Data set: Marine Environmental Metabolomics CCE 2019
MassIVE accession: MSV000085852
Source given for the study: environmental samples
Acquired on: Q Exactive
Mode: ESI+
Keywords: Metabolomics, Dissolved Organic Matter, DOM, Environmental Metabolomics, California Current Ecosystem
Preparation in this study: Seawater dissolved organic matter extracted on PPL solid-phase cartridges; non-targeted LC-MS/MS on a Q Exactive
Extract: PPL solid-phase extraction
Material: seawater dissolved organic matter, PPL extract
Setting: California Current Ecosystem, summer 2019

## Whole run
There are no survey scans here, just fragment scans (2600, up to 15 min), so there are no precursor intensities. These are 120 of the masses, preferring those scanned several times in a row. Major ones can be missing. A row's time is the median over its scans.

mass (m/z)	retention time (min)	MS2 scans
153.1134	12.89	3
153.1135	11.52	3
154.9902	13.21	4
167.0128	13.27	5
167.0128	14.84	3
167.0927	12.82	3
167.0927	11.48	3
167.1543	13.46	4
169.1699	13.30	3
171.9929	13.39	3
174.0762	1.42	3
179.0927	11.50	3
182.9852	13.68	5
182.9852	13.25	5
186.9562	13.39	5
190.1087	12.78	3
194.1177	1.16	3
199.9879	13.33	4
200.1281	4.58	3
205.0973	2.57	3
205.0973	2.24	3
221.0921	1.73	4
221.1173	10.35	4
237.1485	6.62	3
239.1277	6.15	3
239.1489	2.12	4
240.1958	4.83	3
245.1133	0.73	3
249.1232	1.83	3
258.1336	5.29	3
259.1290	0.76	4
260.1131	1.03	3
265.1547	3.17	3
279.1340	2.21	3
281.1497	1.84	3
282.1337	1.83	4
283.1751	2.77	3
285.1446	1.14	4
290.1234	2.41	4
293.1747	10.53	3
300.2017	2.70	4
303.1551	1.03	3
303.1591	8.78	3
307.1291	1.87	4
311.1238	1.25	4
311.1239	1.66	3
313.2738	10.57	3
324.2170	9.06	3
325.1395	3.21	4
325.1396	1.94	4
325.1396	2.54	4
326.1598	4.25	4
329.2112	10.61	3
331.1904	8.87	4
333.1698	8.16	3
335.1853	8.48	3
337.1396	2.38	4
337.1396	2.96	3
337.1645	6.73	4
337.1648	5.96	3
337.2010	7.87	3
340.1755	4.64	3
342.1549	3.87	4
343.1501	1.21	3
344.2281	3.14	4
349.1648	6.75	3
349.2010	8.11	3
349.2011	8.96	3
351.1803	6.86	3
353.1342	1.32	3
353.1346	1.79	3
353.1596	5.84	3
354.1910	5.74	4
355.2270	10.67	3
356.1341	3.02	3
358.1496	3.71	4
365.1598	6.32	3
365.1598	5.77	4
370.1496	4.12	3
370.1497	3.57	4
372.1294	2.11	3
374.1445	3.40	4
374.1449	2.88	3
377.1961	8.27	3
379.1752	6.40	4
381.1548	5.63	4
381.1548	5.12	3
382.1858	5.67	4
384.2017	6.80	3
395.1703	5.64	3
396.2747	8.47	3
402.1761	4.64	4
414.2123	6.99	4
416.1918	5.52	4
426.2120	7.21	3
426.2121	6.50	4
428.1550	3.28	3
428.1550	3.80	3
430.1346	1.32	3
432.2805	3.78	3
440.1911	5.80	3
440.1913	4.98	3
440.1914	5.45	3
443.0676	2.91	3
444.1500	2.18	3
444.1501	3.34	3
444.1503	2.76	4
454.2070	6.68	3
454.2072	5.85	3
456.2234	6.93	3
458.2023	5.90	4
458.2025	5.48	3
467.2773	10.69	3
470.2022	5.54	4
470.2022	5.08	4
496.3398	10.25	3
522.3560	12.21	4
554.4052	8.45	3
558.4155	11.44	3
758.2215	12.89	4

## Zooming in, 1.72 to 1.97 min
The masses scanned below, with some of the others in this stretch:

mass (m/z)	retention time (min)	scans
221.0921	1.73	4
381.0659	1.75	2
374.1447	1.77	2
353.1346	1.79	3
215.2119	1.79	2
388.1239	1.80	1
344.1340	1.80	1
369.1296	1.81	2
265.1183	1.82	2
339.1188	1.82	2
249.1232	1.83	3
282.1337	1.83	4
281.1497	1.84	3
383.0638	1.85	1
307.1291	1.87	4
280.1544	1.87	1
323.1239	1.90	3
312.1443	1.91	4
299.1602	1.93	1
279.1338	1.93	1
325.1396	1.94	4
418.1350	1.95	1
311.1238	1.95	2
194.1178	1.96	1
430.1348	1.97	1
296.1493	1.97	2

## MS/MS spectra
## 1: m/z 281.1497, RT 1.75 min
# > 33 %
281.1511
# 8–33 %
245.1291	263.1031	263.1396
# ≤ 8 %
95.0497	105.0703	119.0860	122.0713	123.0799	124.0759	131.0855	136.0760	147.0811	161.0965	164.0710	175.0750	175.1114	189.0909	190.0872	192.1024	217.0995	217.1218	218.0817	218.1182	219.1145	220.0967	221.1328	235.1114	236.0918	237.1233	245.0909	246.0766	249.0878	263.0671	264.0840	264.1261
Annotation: Fragment formulas: 263.1396 C14H19N2O3+, 245.1291 C14H17N2O2+. Ion formula C14H21N2O4+; adduct and structure open. Confidence 0.95.

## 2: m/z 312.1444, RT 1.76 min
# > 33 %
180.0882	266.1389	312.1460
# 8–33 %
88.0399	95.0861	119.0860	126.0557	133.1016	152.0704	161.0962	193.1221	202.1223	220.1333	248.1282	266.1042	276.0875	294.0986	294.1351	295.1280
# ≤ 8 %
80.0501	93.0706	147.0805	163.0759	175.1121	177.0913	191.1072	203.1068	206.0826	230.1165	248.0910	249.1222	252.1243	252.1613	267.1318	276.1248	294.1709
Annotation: Peaks explained: 266.1389 C14H20NO4+, 248.1282 C14H18NO3+, 220.1333 C13H18NO2+, 161.0962 C11H13O+. Likely formula C15H21NO6 ([M+H]+, ion C15H22NO6+). Confidence 0.96.
Candidates for C15H21NO6 [M+H]+, with the chance of each: Domoic acid, CC(=CC=CC(C)C(=O)O)C1CNC(C(=O)O)C1CC(=O)O 11%; not listed 89%

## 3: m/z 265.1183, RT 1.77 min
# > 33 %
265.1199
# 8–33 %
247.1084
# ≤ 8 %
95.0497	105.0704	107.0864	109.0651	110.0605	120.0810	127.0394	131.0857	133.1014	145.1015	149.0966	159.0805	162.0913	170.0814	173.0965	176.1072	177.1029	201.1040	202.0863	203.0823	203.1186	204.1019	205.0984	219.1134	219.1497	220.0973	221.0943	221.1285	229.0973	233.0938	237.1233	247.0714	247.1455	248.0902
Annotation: Ion formula C13H17N2O4+; adduct and structure open. Confidence 0.99.

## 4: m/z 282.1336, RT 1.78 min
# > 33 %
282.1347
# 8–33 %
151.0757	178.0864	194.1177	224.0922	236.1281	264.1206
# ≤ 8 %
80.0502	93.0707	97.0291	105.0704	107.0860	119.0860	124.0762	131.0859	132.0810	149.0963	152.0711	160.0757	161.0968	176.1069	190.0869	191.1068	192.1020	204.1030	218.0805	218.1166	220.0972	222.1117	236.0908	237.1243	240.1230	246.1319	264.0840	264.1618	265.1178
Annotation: Likely formula C14H19NO5 ([M+H]+, ion C14H20NO5+). Confidence 0.93. Likely class: Carboxylic acids and derivatives.
Candidates for C14H19NO5 [M+H]+, with the chance of each: CC(=O)C=CC=C(C)C1CNC(C(=O)O)C1CC(=O)O (in silico) 22%; not listed 78%

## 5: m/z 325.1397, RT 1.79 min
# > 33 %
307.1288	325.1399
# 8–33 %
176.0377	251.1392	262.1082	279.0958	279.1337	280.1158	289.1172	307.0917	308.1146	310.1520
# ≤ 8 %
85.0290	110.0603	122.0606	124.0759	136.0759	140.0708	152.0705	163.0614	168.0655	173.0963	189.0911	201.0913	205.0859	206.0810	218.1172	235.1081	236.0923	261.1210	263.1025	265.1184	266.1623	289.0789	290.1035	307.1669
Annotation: Peaks explained: 307.1288 C15H19N2O5+, 279.1337 C14H19N2O4+, 262.1082 C14H16NO4+, 251.1392 C13H19N2O3+, 218.1172 C13H16NO2+, 124.0759 C7H10NO+. Ion formula C15H21N2O6+; adduct and structure open. Confidence 0.99.

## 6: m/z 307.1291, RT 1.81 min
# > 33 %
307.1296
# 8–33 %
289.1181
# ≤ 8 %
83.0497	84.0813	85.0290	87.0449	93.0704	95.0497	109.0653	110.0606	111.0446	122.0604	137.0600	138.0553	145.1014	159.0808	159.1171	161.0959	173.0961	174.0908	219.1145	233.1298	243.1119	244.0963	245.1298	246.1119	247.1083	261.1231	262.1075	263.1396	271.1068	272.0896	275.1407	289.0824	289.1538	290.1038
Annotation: Ion formula C15H19N2O5+; adduct and structure open. Confidence 1.00.

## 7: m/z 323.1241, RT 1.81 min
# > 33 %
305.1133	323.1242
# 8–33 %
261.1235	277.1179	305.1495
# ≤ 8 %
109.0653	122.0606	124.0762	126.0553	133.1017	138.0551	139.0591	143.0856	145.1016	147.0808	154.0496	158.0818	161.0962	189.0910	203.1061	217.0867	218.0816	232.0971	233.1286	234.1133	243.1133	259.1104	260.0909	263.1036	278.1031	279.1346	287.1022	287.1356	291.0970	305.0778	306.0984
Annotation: Fragment formulas: 305.1133 C15H17N2O5+, 261.1235 C14H17N2O3+. Ion formula C15H19N2O6+; adduct and structure open. Confidence 0.99.

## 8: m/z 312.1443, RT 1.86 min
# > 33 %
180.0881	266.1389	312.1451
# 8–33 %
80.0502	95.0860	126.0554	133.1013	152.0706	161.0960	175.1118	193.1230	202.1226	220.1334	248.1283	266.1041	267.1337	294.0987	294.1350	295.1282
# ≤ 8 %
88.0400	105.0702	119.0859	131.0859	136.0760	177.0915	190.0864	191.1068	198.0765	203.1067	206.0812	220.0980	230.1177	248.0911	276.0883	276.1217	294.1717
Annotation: Likely formula C15H21NO6 ([M+H]+, ion C15H22NO6+). Confidence 0.97.
Candidates for C15H21NO6 [M+H]+, with the chance of each: Domoic acid, CC(=CC=CC(C)C(=O)O)C1CNC(C(=O)O)C1CC(=O)O 11%; not listed 89%

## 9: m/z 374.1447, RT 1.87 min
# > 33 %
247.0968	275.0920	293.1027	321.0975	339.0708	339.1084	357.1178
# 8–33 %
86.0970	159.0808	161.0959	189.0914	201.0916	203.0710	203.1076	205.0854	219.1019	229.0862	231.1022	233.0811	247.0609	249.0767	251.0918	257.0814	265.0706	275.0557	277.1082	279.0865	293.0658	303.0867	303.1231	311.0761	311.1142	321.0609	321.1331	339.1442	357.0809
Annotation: Peaks explained: 339.1084 C16H19O8+, 321.0975 C16H17O7+, 293.1027 C15H17O6+, 275.0920 C15H15O5+. Ion formula C16H24NO9+; adduct and structure open. Confidence 1.00.

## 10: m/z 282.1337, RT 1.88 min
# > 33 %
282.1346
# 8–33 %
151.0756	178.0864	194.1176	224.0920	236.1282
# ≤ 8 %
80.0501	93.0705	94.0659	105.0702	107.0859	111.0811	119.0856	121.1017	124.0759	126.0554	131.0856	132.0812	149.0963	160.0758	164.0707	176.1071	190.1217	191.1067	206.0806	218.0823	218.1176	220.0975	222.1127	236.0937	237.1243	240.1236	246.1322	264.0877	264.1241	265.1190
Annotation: Likely formula C14H19NO5 ([M+H]+, ion C14H20NO5+). Confidence 0.95. Likely class: Carboxylic acids and derivatives.
Candidates for C14H19NO5 [M+H]+, with the chance of each: CC(=O)C=CC=C(C)C1CNC(C(=O)O)C1CC(=O)O (in silico) 22%; not listed 78%

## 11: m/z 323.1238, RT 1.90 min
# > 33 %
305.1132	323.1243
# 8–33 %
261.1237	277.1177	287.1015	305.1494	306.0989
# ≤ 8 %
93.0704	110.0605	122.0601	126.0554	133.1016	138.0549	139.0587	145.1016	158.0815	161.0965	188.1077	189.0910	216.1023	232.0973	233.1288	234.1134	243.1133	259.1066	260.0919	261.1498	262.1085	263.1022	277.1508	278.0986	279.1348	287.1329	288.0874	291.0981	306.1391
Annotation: Ion formula C15H19N2O6+; adduct and structure open. Confidence 0.99.

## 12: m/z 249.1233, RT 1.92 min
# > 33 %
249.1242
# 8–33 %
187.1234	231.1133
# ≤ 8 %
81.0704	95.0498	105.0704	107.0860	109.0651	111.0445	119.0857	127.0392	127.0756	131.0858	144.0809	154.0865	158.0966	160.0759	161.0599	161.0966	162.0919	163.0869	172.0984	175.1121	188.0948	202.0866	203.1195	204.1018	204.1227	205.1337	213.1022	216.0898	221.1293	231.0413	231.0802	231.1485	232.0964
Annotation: Fragments: 231.1133 C13H15N2O2+, 205.1337 C12H17N2O+, 202.0866 C12H12NO2+, 187.1234 C12H15N2+, 158.0966 C11H12N+, 144.0809 C10H10N+. Ion formula C13H17N2O3+; adduct and structure open. Confidence 1.00.

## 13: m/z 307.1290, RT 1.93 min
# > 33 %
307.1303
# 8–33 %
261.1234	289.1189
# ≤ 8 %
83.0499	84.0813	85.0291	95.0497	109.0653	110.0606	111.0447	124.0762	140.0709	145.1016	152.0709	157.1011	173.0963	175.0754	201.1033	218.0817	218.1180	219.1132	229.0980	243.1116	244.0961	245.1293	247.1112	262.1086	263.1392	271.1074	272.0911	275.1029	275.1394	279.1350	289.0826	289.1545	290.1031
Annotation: Fragments: 289.1189 C15H17N2O4+, 261.1234 C14H17N2O3+. Ion formula C15H19N2O5+; adduct and structure open. Confidence 1.00.

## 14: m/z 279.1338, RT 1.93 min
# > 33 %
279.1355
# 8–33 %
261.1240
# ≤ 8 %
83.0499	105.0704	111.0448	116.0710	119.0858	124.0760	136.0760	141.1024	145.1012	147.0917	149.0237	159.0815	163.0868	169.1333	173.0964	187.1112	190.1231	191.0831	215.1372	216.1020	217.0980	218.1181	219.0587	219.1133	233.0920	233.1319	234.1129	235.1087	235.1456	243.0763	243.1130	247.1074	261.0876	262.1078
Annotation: Ion formula C14H19N2O4+; adduct and structure open. Confidence 0.94.

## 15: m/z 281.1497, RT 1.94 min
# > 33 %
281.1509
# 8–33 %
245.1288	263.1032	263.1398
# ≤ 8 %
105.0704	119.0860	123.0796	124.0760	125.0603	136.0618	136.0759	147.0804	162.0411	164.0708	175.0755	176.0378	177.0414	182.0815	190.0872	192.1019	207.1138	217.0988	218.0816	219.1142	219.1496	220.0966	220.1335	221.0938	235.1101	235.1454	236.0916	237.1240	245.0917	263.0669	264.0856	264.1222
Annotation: Ion formula C14H21N2O4+; adduct and structure open. Confidence 0.95.

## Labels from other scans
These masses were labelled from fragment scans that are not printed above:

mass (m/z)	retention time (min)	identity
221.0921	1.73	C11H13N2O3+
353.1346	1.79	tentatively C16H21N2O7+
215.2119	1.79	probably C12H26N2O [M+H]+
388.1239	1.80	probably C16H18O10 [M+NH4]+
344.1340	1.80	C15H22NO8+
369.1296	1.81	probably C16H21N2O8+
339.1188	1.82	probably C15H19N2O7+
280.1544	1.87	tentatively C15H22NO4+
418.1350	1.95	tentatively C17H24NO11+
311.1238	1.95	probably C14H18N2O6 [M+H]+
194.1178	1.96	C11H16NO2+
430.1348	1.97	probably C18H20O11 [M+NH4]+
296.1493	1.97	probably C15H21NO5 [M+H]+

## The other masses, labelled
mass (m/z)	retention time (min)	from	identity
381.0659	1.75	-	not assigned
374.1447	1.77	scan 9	C16H24NO9+
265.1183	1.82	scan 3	C13H17N2O4+
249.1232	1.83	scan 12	C13H17N2O3+
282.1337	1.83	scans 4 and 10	probably C14H19NO5 [M+H]+
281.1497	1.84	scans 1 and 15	C14H21N2O4+
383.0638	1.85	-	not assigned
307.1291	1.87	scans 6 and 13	C15H19N2O5+
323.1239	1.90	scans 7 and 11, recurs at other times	C15H19N2O6+ (perhaps background, or a peak's tail)
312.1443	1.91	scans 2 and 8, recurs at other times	probably C15H21NO6 [M+H]+ (perhaps background, or a peak's tail)
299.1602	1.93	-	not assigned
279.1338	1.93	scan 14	C14H19N2O4+
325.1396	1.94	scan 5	C15H21N2O6+